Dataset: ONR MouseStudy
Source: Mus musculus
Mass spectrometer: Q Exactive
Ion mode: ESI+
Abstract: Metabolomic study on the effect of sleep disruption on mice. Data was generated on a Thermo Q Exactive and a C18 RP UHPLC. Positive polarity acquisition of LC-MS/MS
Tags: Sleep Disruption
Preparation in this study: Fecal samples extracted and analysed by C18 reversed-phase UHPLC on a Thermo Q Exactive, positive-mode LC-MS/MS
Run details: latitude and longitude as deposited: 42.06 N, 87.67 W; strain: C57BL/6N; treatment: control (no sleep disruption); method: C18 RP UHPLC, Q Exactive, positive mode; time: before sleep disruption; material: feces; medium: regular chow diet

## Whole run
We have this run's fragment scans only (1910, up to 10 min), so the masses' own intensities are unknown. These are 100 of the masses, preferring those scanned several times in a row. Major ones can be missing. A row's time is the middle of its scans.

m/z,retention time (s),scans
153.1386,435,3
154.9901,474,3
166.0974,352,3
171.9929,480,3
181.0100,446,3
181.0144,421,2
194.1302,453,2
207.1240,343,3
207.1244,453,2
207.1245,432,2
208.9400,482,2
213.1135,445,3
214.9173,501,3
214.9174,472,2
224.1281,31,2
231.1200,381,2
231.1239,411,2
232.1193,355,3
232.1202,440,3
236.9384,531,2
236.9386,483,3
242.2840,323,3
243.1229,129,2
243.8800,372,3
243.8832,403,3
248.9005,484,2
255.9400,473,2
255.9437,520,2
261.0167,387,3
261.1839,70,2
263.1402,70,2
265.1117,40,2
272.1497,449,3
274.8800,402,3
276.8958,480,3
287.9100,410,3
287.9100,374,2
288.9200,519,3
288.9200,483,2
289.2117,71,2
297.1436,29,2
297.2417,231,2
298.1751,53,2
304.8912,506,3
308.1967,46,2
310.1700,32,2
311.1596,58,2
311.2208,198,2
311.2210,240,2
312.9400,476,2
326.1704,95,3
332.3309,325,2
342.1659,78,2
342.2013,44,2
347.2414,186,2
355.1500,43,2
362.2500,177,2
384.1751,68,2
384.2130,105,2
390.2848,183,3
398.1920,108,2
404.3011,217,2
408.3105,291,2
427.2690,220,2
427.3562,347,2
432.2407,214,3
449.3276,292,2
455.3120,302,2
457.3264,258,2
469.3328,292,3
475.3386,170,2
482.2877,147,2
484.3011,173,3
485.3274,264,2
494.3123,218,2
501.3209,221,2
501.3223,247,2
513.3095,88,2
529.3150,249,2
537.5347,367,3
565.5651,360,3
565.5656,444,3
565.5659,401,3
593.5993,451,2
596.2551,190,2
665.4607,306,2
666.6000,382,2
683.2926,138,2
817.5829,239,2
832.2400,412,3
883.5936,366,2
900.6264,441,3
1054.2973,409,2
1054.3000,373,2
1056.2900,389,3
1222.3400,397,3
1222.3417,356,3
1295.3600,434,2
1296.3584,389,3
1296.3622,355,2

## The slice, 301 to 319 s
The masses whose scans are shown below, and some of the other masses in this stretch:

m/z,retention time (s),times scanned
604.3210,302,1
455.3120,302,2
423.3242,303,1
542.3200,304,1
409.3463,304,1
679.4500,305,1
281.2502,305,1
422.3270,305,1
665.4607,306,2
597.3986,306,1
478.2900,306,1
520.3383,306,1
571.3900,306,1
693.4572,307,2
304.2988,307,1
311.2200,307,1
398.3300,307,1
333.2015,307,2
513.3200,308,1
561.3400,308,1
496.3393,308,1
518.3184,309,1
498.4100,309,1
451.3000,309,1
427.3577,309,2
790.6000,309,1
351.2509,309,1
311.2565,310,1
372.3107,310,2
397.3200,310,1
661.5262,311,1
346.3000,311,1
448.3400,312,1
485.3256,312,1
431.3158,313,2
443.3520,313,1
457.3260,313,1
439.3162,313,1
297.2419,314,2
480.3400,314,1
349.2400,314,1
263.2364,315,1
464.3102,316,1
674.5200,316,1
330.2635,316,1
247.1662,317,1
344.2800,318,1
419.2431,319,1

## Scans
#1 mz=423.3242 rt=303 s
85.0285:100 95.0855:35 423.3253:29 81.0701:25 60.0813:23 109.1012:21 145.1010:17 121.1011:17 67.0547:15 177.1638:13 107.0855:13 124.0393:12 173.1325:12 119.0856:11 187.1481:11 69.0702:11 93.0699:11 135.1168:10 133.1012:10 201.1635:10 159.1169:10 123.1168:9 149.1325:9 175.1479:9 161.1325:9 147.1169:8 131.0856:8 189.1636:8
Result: Tentative composition C29H43O2+. Another ion of the same compound would help confirm this.
Fragment ions:
- 67.0547 = C5H7+
- 69.0702 = C5H9+
- 81.0701 = C6H9+
- 85.0285 = C4H5O2+
- 93.0699 = C7H9+
- 95.0855 = C7H11+
- 107.0855 = C8H11+
- 109.1012 = C8H13+
- 119.0856 = C9H11+
- 123.1168 = C9H15+
- 131.0856 = C10H11+
- 133.1012 = C10H13+
- 135.1168 = C10H15+
- 145.1010 = C11H13+
- 147.1169 = C11H15+
- 149.1325 = C11H17+
- 159.1169 = C12H15+
- 161.1325 = C12H17+
- 173.1325 = C13H17+
- 175.1479 = C13H19+
- 177.1638 = C13H21+
- 187.1481 = C14H19+
- 189.1636 = C14H21+
- 201.1635 = C15H21+
- 423.3253 = precursor

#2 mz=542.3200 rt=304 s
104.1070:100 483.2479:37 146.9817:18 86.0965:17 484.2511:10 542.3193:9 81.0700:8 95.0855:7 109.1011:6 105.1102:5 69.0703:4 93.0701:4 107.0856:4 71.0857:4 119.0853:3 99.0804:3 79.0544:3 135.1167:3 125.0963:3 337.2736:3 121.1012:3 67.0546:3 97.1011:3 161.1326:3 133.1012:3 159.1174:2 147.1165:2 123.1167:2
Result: Likely formula C26H50NO7P ([M+Na]+, ion C26H50NNaO7P+).
Fragment ions:
- 69.0703 = C5H9+
- 81.0700 = C6H9+
- 86.0965 = C5H12N+
- 95.0855 = C7H11+
- 104.1070 = C5H14NO+
- 109.1011 = C8H13+
- 146.9817 = C2H5NaO4P+
- 483.2479 = C23H41NaO7P+ (loss of C3H9N)
- 542.3193 = precursor

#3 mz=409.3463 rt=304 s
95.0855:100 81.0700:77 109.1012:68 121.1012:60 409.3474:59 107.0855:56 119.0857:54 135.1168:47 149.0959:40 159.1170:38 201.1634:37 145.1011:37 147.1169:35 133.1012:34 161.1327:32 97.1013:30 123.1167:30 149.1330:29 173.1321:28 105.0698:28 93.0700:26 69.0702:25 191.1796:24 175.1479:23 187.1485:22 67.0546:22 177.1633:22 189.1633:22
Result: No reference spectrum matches. No formula scored well. Small ions: 161.1327 C12H17+, 159.1170 C12H15+, 149.1330 C11H17+, 147.1169 C11H15+, 145.1011 C11H13+, 135.1168 C10H15+, 133.1012 C10H13+, 123.1167 C9H15+, 119.0857 C9H11+, 109.1012 C8H13+, 107.0855 C8H11+, 105.0698 C8H9+, 97.1013 C7H13+, 95.0855 C7H11+, 93.0700 C7H9+, 81.0700 C6H9+, 69.0702 C5H9+, 67.0546 C5H7+.

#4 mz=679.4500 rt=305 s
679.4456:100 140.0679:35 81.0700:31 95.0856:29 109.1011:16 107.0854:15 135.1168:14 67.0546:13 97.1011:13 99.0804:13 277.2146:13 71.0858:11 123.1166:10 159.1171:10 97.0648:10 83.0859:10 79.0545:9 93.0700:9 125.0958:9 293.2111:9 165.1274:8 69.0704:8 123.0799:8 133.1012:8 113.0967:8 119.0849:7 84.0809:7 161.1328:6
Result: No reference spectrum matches. No formula scored well. Small ions: 161.1328 C12H17+, 159.1171 C12H15+, 135.1168 C10H15+, 133.1012 C10H13+, 123.1166 C9H15+, 109.1011 C8H13+, 107.0854 C8H11+, 97.1011 C7H13+, 95.0856 C7H11+, 93.0700 C7H9+, 84.0809 C5H10N+, 83.0859 C6H11+, 81.0700 C6H9+, 79.0545 C6H7+, 71.0858 C5H11+, 69.0704 C5H9+, 67.0546 C5H7+. Often a marker: 84.0809 (lysine or pipecolate immonium); isomers are possible.

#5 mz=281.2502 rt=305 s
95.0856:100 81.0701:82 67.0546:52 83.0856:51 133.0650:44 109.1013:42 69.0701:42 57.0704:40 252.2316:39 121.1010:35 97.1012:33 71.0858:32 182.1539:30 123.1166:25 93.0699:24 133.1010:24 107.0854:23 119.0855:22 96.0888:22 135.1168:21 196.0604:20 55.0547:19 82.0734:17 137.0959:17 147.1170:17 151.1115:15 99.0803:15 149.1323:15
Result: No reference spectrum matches. No formula scored well. Small ions: 81.0701 C6H9+, 71.0858 C5H11+, 69.0701 C5H9+, 67.0546 C5H7+, 57.0704 C4H9+, 55.0547 C4H7+.

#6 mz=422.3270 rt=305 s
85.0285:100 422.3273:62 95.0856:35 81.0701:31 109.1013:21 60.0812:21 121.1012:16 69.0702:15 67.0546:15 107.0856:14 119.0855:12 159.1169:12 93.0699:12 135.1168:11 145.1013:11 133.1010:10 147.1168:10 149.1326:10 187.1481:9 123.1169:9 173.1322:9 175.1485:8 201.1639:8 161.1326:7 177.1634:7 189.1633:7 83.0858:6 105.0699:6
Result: Composition C25H44NO4+; not identified further. Likely class: Fatty Acyls. This scan alone may not settle the call.
Fragment ions:
- 60.0812 = C3H10N+
- 67.0546 = C5H7+
- 69.0702 = C5H9+
- 81.0701 = C6H9+
- 83.0858 = C6H11+
- 85.0285 = C4H5O2+
- 93.0699 = C7H9+
- 95.0856 = C7H11+
- 105.0699 = C8H9+
- 107.0856 = C8H11+
- 109.1013 = C8H13+
- 119.0855 = C9H11+
- 123.1169 = C9H15+
- 133.1010 = C10H13+
- 135.1168 = C10H15+
- 145.1013 = C11H13+
- 147.1168 = C11H15+
- 149.1326 = C11H17+
- 159.1169 = C12H15+
- 161.1326 = C12H17+
- 173.1322 = C13H17+
- 175.1485 = C13H19+
- 177.1634 = C13H21+
- 187.1481 = C14H19+
- 189.1633 = C14H21+
- 201.1639 = C15H21+
- 422.3273 = precursor

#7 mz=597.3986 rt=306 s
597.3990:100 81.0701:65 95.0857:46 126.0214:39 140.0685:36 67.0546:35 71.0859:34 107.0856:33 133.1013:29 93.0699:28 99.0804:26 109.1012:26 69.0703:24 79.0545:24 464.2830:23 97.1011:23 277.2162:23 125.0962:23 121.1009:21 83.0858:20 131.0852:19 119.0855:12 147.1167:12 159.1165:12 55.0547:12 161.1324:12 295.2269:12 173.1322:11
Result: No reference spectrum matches. No formula scored well. Small ions: 161.1324 C12H17+, 159.1165 C12H15+, 147.1167 C11H15+, 133.1013 C10H13+, 131.0852 C10H11+, 119.0855 C9H11+, 109.1012 C8H13+, 107.0856 C8H11+, 97.1011 C7H13+, 95.0857 C7H11+, 93.0699 C7H9+, 83.0858 C6H11+, 81.0701 C6H9+, 79.0545 C6H7+, 71.0859 C5H11+, 69.0703 C5H9+, 67.0546 C5H7+, 55.0547 C4H7+.

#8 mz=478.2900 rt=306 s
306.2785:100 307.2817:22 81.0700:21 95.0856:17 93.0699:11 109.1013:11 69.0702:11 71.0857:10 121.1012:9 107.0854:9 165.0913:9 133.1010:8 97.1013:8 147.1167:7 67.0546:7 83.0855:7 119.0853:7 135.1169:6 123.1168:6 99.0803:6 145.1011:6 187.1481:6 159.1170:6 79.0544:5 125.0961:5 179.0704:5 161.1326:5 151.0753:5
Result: Likely formula C23H44NO7P ([M+H]+, ion C23H45NO7P+). Likely class: Glycerophospholipids.
Candidates for C23H44NO7P [M+H]+, with the chance of each:
- 0.48 GP-NAE 18:2, CCCCCC=CCC=CCCCCCCCC(=O)NCCOP(=O)(O)OCC(O)CO
- 0.05 CCCCCC=CCC=CCCCCCCCC(=O)C(CN)OP(=O)(O)OCC(O)CO
- 0.47 something else
Fragment ions:
- 67.0546 = C5H7+
- 69.0702 = C5H9+
- 71.0857 = C5H11+
- 79.0544 = C6H7+
- 81.0700 = C6H9+
- 83.0855 = C6H11+
- 93.0699 = C7H9+
- 95.0856 = C7H11+
- 97.1013 = C7H13+
- 99.0803 = C6H11O+
- 107.0854 = C8H11+
- 109.1013 = C8H13+
- 119.0853 = C9H11+
- 123.1168 = C9H15+
- 125.0961 = C8H13O+
- 133.1010 = C10H13+
- 135.1169 = C10H15+
- 145.1011 = C11H13+
- 147.1167 = C11H15+
- 151.0753 = C9H11O2+
- 159.1170 = C12H15+
- 161.1326 = C12H17+
- 165.0913 = C10H13O2+
- 179.0704 = C10H11O3+
- 187.1481 = C14H19+
- 306.2785 = C20H36NO+

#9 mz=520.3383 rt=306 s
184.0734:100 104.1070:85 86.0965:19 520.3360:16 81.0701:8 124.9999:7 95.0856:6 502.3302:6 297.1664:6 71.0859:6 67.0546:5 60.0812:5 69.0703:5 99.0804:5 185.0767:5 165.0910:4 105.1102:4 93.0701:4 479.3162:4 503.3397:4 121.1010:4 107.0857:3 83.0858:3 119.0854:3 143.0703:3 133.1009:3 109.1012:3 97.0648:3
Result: Appears at about the same time as scan 2, and the two masses fit one molecule, C26H50NO7P, as [M+Na]+ there and [M+H]+ here. LPC 18:2, C26H50NO7P, [M+H]+; lysophosphatidylcholine by its class-specific fragments. The chain is known only by its carbons and double bonds.
Fragment ions:
- 60.0812 = C3H10N+
- 67.0546 = C5H7+
- 69.0703 = C5H9+
- 71.0859 = C5H11+
- 81.0701 = C6H9+
- 86.0965 = C5H12N+
- 95.0856 = C7H11+
- 99.0804 = C6H11O+
- 104.1070 = C5H14NO+
- 124.9999 = C2H6O4P+
- 165.0910 = C10H13O2+
- 184.0734 = C5H15NO4P+
- 502.3302 = C26H49NO6P+ (loss of H2O)
- 520.3360 = precursor

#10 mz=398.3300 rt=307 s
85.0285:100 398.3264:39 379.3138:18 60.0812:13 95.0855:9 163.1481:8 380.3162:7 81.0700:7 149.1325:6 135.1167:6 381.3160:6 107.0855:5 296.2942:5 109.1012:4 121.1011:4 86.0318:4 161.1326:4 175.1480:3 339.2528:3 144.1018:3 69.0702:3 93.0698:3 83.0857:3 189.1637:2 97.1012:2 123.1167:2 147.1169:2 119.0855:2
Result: Tentative composition C23H44NO4+.
Fragment ions:
- 60.0812 = C3H10N+
- 81.0700 = C6H9+
- 85.0285 = C4H5O2+
- 95.0855 = C7H11+
- 107.0855 = C8H11+
- 109.1012 = C8H13+
- 135.1167 = C10H15+
- 149.1325 = C11H17+
- 161.1326 = C12H17+
- 163.1481 = C12H19+
- 296.2942 = C19H38NO+
- 398.3264 = precursor

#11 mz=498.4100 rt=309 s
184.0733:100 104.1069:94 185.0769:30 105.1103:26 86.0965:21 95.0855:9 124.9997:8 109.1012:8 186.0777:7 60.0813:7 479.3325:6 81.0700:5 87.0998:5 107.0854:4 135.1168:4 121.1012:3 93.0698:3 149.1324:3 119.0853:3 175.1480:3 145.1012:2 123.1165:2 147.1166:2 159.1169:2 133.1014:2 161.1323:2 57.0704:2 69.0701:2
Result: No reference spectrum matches. No formula scored well. Small ions: 109.1012 C8H13+, 104.1069 C5H14NO+, 95.0855 C7H11+, 86.0965 C5H12N+, 81.0700 C6H9+, 60.0813 C3H10N+. Often a marker: 104.1069 (choline); isomers are possible.

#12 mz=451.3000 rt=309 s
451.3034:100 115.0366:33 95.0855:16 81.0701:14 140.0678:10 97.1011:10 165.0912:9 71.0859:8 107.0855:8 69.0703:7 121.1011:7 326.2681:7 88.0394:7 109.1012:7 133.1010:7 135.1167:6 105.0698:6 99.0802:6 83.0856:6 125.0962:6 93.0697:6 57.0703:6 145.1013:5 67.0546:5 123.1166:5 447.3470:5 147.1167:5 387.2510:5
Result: Likely formula C24H44O6 ([M+Na]+, ion C24H44NaO6+).
Fragment ions:
- 57.0703 = C4H9+
- 67.0546 = C5H7+
- 69.0703 = C5H9+
- 71.0859 = C5H11+
- 81.0701 = C6H9+
- 83.0856 = C6H11+
- 93.0697 = C7H9+
- 95.0855 = C7H11+
- 97.1011 = C7H13+
- 99.0802 = C6H11O+
- 105.0698 = C8H9+
- 107.0855 = C8H11+
- 109.1012 = C8H13+
- 115.0366 = C3H8NaO3+
- 123.1166 = C9H15+
- 125.0962 = C8H13O+
- 133.1010 = C10H13+
- 135.1167 = C10H15+
- 145.1013 = C11H13+
- 147.1167 = C11H15+
- 165.0912 = C10H13O2+
- 451.3034 = precursor

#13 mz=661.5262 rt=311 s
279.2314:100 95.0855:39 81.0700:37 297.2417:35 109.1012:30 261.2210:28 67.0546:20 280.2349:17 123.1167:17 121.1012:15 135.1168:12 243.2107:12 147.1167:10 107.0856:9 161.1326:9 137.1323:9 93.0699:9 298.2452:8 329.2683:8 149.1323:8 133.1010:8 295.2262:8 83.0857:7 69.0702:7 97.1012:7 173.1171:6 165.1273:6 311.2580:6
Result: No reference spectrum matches. Ranked ion formulas (unconfirmed): C37H73O9+ 0.49. Small ions: 161.1326 C12H17+, 149.1323 C11H17+, 147.1167 C11H15+, 137.1323 C10H17+, 135.1168 C10H15+, 133.1010 C10H13+, 123.1167 C9H15+, 109.1012 C8H13+, 107.0856 C8H11+, 97.1012 C7H13+, 95.0855 C7H11+, 93.0699 C7H9+, 83.0857 C6H11+, 81.0700 C6H9+, 69.0702 C5H9+, 67.0546 C5H7+.

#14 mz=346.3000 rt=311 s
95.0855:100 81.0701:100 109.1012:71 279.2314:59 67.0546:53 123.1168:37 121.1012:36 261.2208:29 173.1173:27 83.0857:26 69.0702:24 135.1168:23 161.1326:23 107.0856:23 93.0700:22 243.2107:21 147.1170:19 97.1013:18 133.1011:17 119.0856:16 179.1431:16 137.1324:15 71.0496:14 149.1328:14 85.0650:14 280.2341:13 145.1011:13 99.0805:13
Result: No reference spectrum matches. No formula scored well. Small ions: 145.1011 C11H13+, 137.1324 C10H17+, 135.1168 C10H15+, 133.1011 C10H13+, 123.1168 C9H15+, 119.0856 C9H11+, 109.1012 C8H13+, 107.0856 C8H11+, 97.1013 C7H13+, 95.0855 C7H11+, 93.0700 C7H9+, 83.0857 C6H11+, 81.0701 C6H9+, 69.0702 C5H9+, 67.0546 C5H7+.

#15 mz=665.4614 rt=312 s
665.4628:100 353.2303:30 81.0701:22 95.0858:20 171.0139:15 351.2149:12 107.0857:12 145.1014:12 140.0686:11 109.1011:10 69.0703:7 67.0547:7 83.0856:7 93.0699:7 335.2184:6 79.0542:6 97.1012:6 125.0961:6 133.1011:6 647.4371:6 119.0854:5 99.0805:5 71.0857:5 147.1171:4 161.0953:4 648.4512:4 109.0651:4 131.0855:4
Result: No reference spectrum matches. No formula scored well. Small ions: 147.1171 C11H15+, 145.1014 C11H13+, 133.1011 C10H13+, 131.0855 C10H11+, 119.0854 C9H11+, 109.1011 C8H13+, 107.0857 C8H11+, 97.1012 C7H13+, 95.0858 C7H11+, 93.0699 C7H9+, 83.0856 C6H11+, 81.0701 C6H9+, 79.0542 C6H7+, 71.0857 C5H11+, 69.0703 C5H9+, 67.0547 C5H7+.

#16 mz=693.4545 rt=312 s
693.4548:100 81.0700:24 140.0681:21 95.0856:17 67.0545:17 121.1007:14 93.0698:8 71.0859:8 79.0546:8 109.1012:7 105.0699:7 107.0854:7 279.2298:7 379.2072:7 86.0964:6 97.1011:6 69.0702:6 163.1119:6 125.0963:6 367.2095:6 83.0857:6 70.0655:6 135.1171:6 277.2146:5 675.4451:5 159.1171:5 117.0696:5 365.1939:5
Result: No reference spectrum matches. No formula scored well. Losses from the precursor: H2O to 675.4451. Small ions: 159.1171 C12H15+, 135.1171 C10H15+, 117.0696 C9H9+, 109.1012 C8H13+, 107.0854 C8H11+, 105.0699 C8H9+, 97.1011 C7H13+, 95.0856 C7H11+, 93.0698 C7H9+, 86.0964 C5H12N+, 83.0857 C6H11+, 81.0700 C6H9+, 79.0546 C6H7+, 71.0859 C5H11+, 70.0655 C4H8N+, 69.0702 C5H9+, 67.0545 C5H7+. Often a marker: 86.0964 (leucine or isoleucine immonium), 70.0655 (proline immonium); isomers are possible.

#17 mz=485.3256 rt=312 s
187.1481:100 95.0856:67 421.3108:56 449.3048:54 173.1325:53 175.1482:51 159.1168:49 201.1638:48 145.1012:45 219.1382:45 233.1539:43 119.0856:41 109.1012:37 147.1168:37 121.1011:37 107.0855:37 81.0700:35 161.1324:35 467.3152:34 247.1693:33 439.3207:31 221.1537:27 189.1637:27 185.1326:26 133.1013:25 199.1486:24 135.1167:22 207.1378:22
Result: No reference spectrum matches. No formula scored well. Losses from the precursor: H2O to 467.3152, 2 H2O to 449.3048, CH2O2 to 439.3207, CH2O2 + H2O to 421.3108. Small ions: 173.1325 C13H17+, 161.1324 C12H17+, 159.1168 C12H15+, 147.1168 C11H15+, 145.1012 C11H13+, 135.1167 C10H15+, 133.1013 C10H13+, 119.0856 C9H11+, 109.1012 C8H13+, 107.0855 C8H11+, 95.0856 C7H11+, 81.0700 C6H9+.

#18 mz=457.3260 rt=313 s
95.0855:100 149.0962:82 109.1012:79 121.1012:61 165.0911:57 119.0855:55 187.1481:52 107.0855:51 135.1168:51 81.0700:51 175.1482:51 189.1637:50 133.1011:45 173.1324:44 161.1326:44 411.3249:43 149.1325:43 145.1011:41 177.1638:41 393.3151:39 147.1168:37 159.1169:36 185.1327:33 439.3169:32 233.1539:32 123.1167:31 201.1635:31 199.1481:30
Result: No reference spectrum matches. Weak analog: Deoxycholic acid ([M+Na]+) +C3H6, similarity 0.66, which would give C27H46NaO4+. Ranked ion formulas (unconfirmed): C24H45N2O6+ 0.56. The first would be C24H44N2O6 as [M+H]+. Under C24H45N2O6+: assigned product ions: 439.3169 C24H43N2O5+, 411.3249 C23H43N2O4+, 233.1539 C15H21O2+, 201.1635 C15H21+, 199.1481 C15H19+, 189.1637 C14H21+, 187.1481 C14H19+, 185.1327 C14H17+, 177.1638 C13H21+, 175.1482 C13H19+, 173.1324 C13H17+, 165.0911 C10H13O2+, 161.1326 C12H17+, 159.1169 C12H15+, 149.1325 C11H17+, 149.0962 C10H13O+, 147.1168 C11H15+, 145.1011 C11H13+, 135.1168 C10H15+, 133.1011 C10H13+, 123.1167 C9H15+, 119.0855 C9H11+, 109.1012 C8H13+, 107.0855 C8H11+, 95.0855 C7H11+, 81.0700 C6H9+. Losses from the precursor: H2O to 439.3169.

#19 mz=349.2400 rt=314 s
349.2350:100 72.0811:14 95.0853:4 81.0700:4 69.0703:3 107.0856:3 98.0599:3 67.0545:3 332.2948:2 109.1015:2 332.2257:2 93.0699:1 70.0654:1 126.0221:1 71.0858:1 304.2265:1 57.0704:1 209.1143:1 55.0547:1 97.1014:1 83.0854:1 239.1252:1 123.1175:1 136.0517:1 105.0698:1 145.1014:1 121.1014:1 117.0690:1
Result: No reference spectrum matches. No formula scored well. Small ions: 145.1014 C11H13+, 123.1175 C9H15+, 109.1015 C8H13+, 107.0856 C8H11+, 105.0698 C8H9+, 97.1014 C7H13+, 95.0853 C7H11+, 93.0699 C7H9+, 83.0854 C6H11+, 81.0700 C6H9+, 72.0811 C4H10N+, 71.0858 C5H11+, 70.0654 C4H8N+, 69.0703 C5H9+, 67.0545 C5H7+, 57.0704 C4H9+, 55.0547 C4H7+.

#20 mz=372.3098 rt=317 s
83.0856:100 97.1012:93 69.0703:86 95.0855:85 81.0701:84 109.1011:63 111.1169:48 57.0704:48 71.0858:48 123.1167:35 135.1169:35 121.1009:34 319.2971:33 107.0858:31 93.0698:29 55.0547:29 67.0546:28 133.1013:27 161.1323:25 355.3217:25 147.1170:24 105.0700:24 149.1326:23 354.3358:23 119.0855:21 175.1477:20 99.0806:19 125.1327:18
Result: Likely formula C21H38O4 ([M+NH4]+, ion C21H42NO4+). Likely class: Fatty Acyls.
Fragment ions:
- 55.0547 = C4H7+
- 57.0704 = C4H9+
- 67.0546 = C5H7+
- 69.0703 = C5H9+
- 71.0858 = C5H11+
- 81.0701 = C6H9+
- 83.0856 = C6H11+
- 93.0698 = C7H9+
- 95.0855 = C7H11+
- 97.1012 = C7H13+
- 99.0806 = C6H11O+
- 105.0700 = C8H9+
- 107.0858 = C8H11+
- 109.1011 = C8H13+
- 111.1169 = C8H15+
- 119.0855 = C9H11+
- 123.1167 = C9H15+
- 125.1327 = C9H17+
- 133.1013 = C10H13+
- 135.1169 = C10H15+
- 147.1170 = C11H15+
- 149.1326 = C11H17+
- 161.1323 = C12H17+
- 175.1477 = C13H19+

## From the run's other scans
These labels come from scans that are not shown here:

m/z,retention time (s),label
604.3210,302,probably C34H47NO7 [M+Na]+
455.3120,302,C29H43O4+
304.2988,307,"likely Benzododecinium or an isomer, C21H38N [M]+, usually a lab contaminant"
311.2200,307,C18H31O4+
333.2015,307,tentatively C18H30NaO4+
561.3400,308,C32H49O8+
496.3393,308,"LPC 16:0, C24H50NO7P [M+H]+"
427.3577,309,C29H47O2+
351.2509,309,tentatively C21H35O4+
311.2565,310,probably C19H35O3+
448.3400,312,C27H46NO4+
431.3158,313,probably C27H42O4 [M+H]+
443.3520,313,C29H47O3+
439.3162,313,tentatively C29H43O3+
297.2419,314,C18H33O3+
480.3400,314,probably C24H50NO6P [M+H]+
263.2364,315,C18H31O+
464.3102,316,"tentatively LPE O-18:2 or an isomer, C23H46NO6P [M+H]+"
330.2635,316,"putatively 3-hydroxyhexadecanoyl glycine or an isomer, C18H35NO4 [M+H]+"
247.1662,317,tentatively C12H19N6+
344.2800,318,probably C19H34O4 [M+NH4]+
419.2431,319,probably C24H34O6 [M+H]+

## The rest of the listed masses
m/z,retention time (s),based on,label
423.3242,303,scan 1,tentatively C29H43O2+
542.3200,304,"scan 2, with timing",probably [M+Na]+ of the molecule that gives 520.3383 (LPC 18:2)
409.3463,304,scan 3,not assigned
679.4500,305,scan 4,not assigned
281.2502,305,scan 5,not assigned
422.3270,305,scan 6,probably C25H44NO4+
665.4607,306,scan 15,not assigned
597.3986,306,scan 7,not assigned
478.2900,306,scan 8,probably C23H44NO7P [M+H]+
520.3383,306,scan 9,"LPC 18:2, C26H50NO7P [M+H]+"
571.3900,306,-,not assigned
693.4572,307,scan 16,not assigned
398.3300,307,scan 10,tentatively C23H44NO4+
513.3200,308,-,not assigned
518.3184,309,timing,probably [M+Na]+ of the molecule that gives 496.3393 (LPC 16:0)
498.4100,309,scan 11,not assigned
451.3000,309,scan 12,probably C24H44O6 [M+Na]+
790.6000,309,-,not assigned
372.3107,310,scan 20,probably C21H38O4 [M+NH4]+
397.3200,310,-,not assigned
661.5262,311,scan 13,not assigned
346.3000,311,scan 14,not assigned
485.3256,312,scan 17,not assigned
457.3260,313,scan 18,not assigned
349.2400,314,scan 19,not assigned
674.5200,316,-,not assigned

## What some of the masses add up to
- At 306 s, 2 masses probably come from one molecule, LPC 18:2 (C26H50NO7P): 520.3383 [M+H]+ and 542.3200 [M+Na]+.
- At 308 s, 2 masses probably come from one molecule, LPC 16:0 (C24H50NO7P): 496.3393 [M+H]+ and 518.3184 [M+Na]+.